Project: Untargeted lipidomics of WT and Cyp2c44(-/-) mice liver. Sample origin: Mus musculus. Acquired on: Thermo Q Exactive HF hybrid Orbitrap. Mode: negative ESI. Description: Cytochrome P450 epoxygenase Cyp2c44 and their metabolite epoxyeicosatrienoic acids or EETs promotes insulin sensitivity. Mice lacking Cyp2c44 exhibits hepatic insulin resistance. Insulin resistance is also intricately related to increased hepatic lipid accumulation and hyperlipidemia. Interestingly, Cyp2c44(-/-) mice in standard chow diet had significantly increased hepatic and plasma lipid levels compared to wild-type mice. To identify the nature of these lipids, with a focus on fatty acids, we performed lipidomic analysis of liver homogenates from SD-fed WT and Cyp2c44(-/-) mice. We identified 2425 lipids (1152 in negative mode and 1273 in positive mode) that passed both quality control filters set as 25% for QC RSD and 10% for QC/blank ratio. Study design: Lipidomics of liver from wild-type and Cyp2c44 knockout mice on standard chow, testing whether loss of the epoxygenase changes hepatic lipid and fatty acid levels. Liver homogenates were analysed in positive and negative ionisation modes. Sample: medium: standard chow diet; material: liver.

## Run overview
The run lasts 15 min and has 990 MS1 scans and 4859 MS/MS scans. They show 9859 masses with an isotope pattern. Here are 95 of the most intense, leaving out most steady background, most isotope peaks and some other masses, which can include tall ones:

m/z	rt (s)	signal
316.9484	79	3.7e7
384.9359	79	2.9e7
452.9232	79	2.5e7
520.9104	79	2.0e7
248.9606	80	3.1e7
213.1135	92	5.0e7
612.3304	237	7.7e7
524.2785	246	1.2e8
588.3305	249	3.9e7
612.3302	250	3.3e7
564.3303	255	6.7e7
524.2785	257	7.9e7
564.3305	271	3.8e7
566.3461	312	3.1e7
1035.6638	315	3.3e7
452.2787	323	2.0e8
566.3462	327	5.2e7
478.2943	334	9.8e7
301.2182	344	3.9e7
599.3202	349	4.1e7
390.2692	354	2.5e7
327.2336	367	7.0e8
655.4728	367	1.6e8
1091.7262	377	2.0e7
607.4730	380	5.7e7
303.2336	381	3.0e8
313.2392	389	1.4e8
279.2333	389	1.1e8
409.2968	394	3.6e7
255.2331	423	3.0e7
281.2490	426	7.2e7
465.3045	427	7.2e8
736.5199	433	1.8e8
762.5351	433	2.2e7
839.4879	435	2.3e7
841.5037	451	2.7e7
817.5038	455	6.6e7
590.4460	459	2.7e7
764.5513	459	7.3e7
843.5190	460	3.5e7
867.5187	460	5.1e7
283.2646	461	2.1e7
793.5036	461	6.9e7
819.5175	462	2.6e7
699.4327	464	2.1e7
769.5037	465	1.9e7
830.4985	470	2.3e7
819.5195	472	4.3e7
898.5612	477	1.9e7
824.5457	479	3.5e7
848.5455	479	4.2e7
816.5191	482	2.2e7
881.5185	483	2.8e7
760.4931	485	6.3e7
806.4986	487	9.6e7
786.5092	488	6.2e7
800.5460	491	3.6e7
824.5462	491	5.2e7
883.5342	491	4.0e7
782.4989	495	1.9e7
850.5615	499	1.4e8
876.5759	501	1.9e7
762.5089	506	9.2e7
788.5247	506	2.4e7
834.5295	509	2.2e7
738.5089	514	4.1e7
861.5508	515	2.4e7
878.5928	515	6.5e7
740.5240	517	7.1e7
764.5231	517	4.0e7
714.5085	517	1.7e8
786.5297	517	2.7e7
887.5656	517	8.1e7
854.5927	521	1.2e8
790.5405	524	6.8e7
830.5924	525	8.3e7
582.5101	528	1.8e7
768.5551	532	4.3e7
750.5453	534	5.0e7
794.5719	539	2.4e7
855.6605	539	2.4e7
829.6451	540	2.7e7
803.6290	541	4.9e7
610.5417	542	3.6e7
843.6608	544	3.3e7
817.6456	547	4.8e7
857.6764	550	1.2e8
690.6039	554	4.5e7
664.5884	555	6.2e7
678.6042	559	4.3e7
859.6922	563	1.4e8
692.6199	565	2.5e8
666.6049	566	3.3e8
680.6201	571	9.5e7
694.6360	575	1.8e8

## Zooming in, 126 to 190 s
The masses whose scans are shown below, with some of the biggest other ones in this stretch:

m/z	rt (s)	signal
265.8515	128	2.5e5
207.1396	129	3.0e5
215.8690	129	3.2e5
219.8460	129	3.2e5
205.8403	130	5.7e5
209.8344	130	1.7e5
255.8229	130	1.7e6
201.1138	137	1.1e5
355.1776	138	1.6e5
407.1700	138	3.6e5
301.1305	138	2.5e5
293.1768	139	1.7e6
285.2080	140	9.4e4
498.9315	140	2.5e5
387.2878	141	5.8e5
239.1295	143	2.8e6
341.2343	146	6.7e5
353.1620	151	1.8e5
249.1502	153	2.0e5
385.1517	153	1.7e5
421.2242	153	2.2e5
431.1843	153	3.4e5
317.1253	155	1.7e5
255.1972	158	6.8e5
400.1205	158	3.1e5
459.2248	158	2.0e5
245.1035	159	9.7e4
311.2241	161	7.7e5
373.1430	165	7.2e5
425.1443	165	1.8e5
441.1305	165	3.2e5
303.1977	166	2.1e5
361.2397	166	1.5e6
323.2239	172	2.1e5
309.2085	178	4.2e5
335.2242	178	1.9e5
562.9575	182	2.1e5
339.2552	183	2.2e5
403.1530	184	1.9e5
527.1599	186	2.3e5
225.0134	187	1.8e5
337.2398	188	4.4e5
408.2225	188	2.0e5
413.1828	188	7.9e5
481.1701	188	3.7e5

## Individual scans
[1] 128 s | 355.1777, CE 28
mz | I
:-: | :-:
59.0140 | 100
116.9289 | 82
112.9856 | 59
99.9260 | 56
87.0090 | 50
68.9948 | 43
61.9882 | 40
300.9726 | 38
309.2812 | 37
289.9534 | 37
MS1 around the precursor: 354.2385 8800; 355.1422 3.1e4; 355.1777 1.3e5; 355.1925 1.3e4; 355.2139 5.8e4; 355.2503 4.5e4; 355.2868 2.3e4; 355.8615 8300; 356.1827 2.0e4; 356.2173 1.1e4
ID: Ion formula C18H27O7-; adduct and structure open. This ion alone may not settle the call. The spectrum may be mixed.

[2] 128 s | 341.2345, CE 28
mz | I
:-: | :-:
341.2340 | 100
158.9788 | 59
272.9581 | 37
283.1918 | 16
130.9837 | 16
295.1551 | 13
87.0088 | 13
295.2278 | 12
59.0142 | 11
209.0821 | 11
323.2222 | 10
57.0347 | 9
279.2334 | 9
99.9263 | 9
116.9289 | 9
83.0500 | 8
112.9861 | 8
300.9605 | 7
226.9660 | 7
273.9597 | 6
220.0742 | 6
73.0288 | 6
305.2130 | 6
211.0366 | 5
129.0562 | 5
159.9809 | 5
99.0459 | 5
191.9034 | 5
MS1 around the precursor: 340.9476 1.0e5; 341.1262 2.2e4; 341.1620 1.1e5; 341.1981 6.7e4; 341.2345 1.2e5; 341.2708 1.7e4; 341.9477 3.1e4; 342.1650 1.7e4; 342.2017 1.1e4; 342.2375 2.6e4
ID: Tentative composition C19H33O5-. This scan alone may not settle the call. The spectrum may be mixed.

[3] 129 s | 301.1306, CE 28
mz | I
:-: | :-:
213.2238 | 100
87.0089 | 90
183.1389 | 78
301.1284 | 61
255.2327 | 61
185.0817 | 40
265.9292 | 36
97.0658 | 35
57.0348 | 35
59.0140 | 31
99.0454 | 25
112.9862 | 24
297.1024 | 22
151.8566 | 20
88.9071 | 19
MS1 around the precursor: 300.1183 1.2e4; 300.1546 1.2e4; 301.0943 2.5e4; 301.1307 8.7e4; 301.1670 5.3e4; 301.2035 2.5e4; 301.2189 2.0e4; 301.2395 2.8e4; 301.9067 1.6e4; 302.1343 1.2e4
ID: Tentative composition C14H21O7-. This scan alone may not settle the call. Confidence 0.76. The spectrum may be mixed.
Fragment ions:
m/z 301.1284 C14H21O7- precursor
m/z 185.0817 C9H13O4-
m/z 183.1389 C11H19O2-
m/z 99.0454 C5H7O2-
m/z 97.0658 C6H9O-
m/z 87.0089 C3H3O3-
m/z 59.0140 C2H3O2-
m/z 57.0348 C3H5O-

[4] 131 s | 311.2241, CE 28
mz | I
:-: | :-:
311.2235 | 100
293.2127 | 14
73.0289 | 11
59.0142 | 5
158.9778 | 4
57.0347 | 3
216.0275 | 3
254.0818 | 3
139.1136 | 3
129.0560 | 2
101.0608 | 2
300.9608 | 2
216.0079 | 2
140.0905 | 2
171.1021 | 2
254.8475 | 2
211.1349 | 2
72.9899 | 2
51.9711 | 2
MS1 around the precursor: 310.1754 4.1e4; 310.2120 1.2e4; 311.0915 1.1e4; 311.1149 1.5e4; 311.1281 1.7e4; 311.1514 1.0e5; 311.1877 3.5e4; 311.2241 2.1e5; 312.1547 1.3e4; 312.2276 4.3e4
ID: Tentative composition C18H31O4-. Confidence 0.80. The spectrum may be mixed.
Fragment ions:
m/z 311.2235 C18H31O4- precursor
m/z 293.2127 C18H29O3-
m/z 211.1349 C12H19O3-
m/z 171.1021 C9H15O3-
m/z 139.1136 C9H15O-
m/z 129.0560 C6H9O3-
m/z 101.0608 C5H9O2-
m/z 73.0289 C3H5O2-
m/z 59.0142 C2H3O2-
m/z 57.0347 C3H5O-

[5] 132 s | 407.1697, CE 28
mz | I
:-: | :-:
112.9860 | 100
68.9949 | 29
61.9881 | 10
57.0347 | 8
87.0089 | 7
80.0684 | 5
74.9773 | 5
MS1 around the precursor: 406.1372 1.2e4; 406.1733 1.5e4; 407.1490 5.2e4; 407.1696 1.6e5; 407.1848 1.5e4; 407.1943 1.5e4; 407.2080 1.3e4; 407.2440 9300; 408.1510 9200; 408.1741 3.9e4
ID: Ion formula C19H26F3O6-; adduct and structure open. This ion alone may not settle the call. Confidence 0.98.
Fragment ions:
m/z 112.9860 C2F3O2-
m/z 87.0089 C3H3O3-
m/z 68.9949 CF3-
m/z 57.0347 C3H5O-

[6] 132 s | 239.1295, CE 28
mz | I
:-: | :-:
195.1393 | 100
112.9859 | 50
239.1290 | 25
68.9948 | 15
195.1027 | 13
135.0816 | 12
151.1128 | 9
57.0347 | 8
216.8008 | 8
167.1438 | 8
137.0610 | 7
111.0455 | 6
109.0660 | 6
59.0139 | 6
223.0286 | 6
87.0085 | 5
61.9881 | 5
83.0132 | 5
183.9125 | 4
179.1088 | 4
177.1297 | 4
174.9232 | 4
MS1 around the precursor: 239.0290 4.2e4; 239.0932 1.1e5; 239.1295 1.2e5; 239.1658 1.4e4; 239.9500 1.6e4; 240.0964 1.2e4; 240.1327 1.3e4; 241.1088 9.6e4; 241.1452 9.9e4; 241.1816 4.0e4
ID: Tentative composition C13H19O4-. Confidence 0.75. The spectrum may be mixed.
Fragment ions:
m/z 239.1290 C13H19O4- precursor
m/z 195.1393 C12H19O2-
m/z 195.1027 C11H15O3-
m/z 179.1088 C11H15O2-
m/z 177.1297 C12H17O-
m/z 167.1438 C11H19O-
m/z 151.1128 C10H15O-
m/z 137.0610 C8H9O2-
m/z 135.0816 C9H11O-
m/z 111.0455 C6H7O2-
m/z 109.0660 C7H9O-
m/z 87.0085 C3H3O3-
m/z 83.0132 C4H3O2-
m/z 59.0139 C2H3O2-
m/z 57.0347 C3H5O-

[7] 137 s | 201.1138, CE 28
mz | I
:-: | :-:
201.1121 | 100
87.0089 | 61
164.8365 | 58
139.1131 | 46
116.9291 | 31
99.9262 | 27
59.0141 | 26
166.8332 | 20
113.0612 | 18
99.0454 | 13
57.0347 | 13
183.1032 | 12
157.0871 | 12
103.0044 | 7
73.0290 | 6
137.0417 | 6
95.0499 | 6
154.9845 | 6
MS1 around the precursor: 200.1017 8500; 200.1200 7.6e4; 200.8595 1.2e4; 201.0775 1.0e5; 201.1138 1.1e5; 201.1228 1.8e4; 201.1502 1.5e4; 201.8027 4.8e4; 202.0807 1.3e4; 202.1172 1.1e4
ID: Ion formula C10H17O4-; adduct and structure open. Confidence 1.00.
Fragment ions:
m/z 201.1121 C10H17O4- precursor
m/z 183.1032 C10H15O3-
m/z 157.0871 C8H13O3-
m/z 139.1131 C9H15O-
m/z 113.0612 C6H9O2-
m/z 103.0044 C3H3O4-
m/z 99.0454 C5H7O2-
m/z 95.0499 C6H7O-
m/z 87.0089 C3H3O3-
m/z 73.0290 C3H5O2-
m/z 59.0141 C2H3O2-
m/z 57.0347 C3H5O-

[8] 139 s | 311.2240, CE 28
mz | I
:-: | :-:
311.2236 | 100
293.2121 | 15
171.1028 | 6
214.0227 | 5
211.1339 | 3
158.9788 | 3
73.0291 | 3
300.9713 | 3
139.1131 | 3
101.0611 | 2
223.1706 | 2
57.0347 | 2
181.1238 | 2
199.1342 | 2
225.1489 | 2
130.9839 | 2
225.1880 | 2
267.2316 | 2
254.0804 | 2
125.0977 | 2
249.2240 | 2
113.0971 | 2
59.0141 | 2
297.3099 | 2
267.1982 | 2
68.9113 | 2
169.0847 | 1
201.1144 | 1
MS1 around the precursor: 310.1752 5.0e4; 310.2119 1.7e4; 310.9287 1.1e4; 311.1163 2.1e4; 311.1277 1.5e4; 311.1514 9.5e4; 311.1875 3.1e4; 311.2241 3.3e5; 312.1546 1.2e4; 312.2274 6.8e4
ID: Ion formula C18H31O4-; adduct and structure open. Confidence 0.99.
Fragment ions:
m/z 311.2236 C18H31O4- precursor
m/z 293.2121 C18H29O3-
m/z 223.1706 C14H23O2-
m/z 211.1339 C12H19O3-
m/z 201.1144 C10H17O4-
m/z 199.1342 C11H19O3-
m/z 181.1238 C11H17O2-
m/z 171.1028 C9H15O3-
m/z 139.1131 C9H15O-
m/z 125.0977 C8H13O-
m/z 113.0971 C7H13O-
m/z 101.0611 C5H9O2-
m/z 73.0291 C3H5O2-
m/z 59.0141 C2H3O2-
m/z 57.0347 C3H5O-

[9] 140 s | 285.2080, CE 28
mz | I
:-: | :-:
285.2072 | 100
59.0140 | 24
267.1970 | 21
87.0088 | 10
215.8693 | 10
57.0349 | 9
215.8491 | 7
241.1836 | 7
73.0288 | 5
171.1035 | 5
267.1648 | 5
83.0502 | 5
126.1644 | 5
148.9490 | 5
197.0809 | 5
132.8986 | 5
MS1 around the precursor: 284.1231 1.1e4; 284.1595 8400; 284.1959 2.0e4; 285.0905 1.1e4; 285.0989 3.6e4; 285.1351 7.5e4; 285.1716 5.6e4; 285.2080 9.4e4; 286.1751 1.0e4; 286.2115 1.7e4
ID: Ion formula C16H29O4-; adduct and structure open. Confidence 0.97.
Fragment ions:
m/z 285.2072 C16H29O4- precursor
m/z 267.1970 C16H27O3-
m/z 171.1035 C9H15O3-
m/z 87.0088 C3H3O3-
m/z 83.0502 C5H7O-
m/z 73.0288 C3H5O2-
m/z 59.0140 C2H3O2-
m/z 57.0349 C3H5O-

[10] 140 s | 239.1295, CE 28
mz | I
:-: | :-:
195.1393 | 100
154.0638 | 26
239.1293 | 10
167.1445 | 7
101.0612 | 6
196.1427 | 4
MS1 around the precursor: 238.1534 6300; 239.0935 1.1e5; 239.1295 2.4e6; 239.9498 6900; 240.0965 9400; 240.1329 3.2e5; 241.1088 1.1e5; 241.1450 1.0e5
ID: Ion formula C13H19O4-; adduct and structure open. Confidence 0.99.
Fragment ions:
m/z 239.1293 C13H19O4- precursor
m/z 195.1393 C12H19O2-
m/z 167.1445 C11H19O-
m/z 154.0638 C8H10O3-•
m/z 101.0612 C5H9O2-

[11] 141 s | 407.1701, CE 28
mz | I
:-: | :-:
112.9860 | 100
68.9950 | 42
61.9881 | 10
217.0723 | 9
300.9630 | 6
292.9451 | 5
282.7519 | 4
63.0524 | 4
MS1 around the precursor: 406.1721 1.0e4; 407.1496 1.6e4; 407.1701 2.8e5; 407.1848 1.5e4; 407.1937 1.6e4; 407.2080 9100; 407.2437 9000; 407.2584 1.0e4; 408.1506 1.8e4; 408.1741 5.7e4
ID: Ion formula C19H26F3O6-; adduct and structure open. This ion alone may not settle the call. Confidence 0.92.
Fragment ions:
m/z 217.0723 C9H13O6-
m/z 112.9860 C2F3O2-
m/z 68.9950 CF3-

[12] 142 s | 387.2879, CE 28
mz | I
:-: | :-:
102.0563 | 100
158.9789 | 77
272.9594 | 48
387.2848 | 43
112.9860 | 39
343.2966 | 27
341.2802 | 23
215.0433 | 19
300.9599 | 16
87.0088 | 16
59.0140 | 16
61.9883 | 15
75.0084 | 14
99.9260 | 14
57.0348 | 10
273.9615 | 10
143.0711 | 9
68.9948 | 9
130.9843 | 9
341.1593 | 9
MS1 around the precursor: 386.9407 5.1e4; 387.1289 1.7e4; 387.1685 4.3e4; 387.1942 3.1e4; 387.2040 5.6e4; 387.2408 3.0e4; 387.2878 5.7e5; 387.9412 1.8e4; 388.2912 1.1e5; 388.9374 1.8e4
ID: Fragments with one fitting formula: 102.0563 C4H8NO2-, 87.0088 C3H3O3-, 75.0084 C2H3O3-, 59.0140 C2H3O2-, 57.0348 C3H5O-. Formula: undetermined. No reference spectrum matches.

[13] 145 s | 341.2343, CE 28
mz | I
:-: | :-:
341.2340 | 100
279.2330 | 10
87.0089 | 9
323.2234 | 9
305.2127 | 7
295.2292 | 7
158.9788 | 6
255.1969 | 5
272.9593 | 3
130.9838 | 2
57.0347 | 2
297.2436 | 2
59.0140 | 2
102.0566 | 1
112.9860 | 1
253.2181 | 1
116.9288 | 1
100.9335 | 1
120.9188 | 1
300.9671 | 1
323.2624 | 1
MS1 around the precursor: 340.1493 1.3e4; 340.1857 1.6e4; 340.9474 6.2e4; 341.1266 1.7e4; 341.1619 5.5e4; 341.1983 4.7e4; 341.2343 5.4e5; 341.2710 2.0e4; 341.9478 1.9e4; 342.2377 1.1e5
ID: Tentative composition C19H33O5-. Confidence 0.83.
Fragment ions:
m/z 341.2340 C19H33O5- precursor
m/z 323.2234 C19H31O4-
m/z 305.2127 C19H29O3-
m/z 297.2436 C18H33O3-
m/z 295.2292 C18H31O3-
m/z 279.2330 C18H31O2-
m/z 255.1969 C15H27O3-
m/z 253.2181 C16H29O2-
m/z 87.0089 C3H3O3-
m/z 59.0140 C2H3O2-
m/z 57.0347 C3H5O-

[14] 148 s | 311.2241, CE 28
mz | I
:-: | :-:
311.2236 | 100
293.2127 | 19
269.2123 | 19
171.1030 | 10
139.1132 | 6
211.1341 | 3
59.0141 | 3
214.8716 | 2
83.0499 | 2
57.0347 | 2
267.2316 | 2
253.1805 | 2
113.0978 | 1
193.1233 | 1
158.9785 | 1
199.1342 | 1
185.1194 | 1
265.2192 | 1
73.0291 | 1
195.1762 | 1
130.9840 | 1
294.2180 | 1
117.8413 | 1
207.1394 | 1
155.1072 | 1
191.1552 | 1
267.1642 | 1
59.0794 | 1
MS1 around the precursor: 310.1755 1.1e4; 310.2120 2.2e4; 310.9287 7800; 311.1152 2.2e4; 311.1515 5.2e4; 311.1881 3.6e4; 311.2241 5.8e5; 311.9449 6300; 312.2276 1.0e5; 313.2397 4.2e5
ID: Tentative composition C18H31O4-. Confidence 0.56.
Fragment ions:
m/z 311.2236 C18H31O4- precursor
m/z 293.2127 C18H29O3-
m/z 269.2123 C16H29O3-
m/z 253.1805 C15H25O3-
m/z 211.1341 C12H19O3-
m/z 207.1394 C13H19O2-
m/z 199.1342 C11H19O3-
m/z 195.1762 C13H23O-
m/z 193.1233 C12H17O2-
m/z 185.1194 C10H17O3-
m/z 171.1030 C9H15O3-
m/z 155.1072 C9H15O2-
m/z 139.1132 C9H15O-
m/z 113.0978 C7H13O-
m/z 83.0499 C5H7O-
m/z 73.0291 C3H5O2-
m/z 59.0141 C2H3O2-
m/z 57.0347 C3H5O-

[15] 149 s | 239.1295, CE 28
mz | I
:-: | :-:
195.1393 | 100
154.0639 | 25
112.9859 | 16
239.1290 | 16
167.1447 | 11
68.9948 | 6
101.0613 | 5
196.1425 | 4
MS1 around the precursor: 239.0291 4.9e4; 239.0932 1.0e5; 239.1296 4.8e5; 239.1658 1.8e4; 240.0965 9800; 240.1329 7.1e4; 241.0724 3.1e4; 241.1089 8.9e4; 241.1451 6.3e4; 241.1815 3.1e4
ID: Ion formula C13H19O4-; adduct and structure open. Confidence 0.99.
Fragment ions:
m/z 239.1290 C13H19O4- precursor
m/z 195.1393 C12H19O2-
m/z 167.1447 C11H19O-
m/z 154.0639 C8H10O3-•
m/z 101.0613 C5H9O2-

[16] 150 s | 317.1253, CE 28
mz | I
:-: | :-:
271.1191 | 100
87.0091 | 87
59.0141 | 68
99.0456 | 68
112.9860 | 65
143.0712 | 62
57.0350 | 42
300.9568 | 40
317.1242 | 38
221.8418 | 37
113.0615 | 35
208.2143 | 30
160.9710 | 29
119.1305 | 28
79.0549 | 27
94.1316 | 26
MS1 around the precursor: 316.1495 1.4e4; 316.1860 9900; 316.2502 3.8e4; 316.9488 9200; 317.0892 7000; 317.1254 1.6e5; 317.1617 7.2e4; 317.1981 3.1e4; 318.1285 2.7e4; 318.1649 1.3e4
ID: Ion formula C14H21O8-; adduct and structure open. Confidence 0.94.
Fragment ions:
m/z 317.1242 C14H21O8- precursor
m/z 271.1191 C13H19O6-
m/z 143.0712 C7H11O3-
m/z 113.0615 C6H9O2-
m/z 99.0456 C5H7O2-
m/z 87.0091 C3H3O3-
m/z 79.0549 C6H7-
m/z 59.0141 C2H3O2-
m/z 57.0350 C3H5O-

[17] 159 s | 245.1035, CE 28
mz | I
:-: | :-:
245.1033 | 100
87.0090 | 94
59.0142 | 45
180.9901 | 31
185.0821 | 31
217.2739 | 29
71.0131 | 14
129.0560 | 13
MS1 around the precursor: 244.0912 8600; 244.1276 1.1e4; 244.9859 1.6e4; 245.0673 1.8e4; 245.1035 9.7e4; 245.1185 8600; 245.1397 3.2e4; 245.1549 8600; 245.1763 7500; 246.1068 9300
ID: Ion formula C11H17O6-; adduct and structure open. Confidence 1.00.
Fragment ions:
m/z 245.1033 C11H17O6- precursor
m/z 185.0821 C9H13O4-
m/z 129.0560 C6H9O3-
m/z 87.0090 C3H3O3-
m/z 71.0131 C3H3O2-
m/z 59.0142 C2H3O2-

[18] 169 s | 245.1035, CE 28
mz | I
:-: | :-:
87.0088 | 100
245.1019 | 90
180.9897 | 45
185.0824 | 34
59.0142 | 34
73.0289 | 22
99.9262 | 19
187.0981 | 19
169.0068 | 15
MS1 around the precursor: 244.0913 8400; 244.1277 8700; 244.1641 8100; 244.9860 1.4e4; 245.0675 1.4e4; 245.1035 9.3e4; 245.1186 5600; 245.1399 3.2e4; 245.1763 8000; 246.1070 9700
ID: Mass differences fit C2H4O2 to 185.0824. Fragments with one fitting formula: 87.0088 C3H3O3-, 59.0142 C2H3O2-. Formula: undetermined. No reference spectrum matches.

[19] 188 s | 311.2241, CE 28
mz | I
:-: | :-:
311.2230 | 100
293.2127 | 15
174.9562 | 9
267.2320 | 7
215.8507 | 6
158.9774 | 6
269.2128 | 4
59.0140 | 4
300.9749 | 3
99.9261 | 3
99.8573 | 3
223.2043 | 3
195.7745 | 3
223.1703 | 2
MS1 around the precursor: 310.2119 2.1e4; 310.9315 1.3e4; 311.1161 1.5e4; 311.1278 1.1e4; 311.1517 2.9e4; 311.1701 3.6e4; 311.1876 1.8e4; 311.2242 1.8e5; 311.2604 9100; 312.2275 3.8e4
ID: Tentative composition C18H31O4-.

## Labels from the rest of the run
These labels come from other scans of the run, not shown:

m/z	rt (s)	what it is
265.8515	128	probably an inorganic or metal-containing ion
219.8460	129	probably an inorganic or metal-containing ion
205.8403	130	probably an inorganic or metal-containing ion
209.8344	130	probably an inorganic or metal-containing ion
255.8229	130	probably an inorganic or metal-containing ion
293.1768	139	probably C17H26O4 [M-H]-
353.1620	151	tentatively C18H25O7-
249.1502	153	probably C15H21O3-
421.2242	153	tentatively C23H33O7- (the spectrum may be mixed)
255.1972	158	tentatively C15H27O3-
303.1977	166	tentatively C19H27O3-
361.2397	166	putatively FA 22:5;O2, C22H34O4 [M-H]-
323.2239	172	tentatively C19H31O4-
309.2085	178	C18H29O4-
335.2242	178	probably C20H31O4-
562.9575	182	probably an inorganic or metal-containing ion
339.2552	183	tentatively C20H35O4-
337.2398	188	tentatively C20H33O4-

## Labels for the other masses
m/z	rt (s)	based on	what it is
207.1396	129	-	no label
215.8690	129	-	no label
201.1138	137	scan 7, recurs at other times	C10H17O4- (perhaps background, or a peak's tail)
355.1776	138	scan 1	probably C18H27O7- (the spectrum may be mixed)
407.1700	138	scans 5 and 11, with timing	probably [M+CF3COO]- of the molecule that gives 293.1768 (C17H26O4)
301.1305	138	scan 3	tentatively C14H21O7- (the spectrum may be mixed)
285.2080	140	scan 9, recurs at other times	C16H29O4- (perhaps background, or a peak's tail)
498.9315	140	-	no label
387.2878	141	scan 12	no label
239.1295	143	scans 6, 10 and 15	tentatively C13H19O4- (the spectrum may be mixed)
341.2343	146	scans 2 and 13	tentatively C19H33O5- (the spectrum may be mixed)
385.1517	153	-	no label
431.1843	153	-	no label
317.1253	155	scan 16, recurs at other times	C14H21O8- (perhaps background, or a peak's tail)
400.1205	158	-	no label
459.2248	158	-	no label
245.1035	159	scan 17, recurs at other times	C11H17O6- (perhaps background, or a peak's tail)
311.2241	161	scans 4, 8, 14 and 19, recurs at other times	tentatively C18H31O4- (the spectrum may be mixed) (perhaps background, or a peak's tail)
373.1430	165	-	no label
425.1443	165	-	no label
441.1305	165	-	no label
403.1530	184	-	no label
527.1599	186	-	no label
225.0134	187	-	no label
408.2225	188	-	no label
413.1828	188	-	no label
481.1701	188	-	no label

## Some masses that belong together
- At 139 s, 2 masses probably come from one molecule, C17H26O4: 293.1768 [M-H]- and 407.1700 [M+CF3COO]-.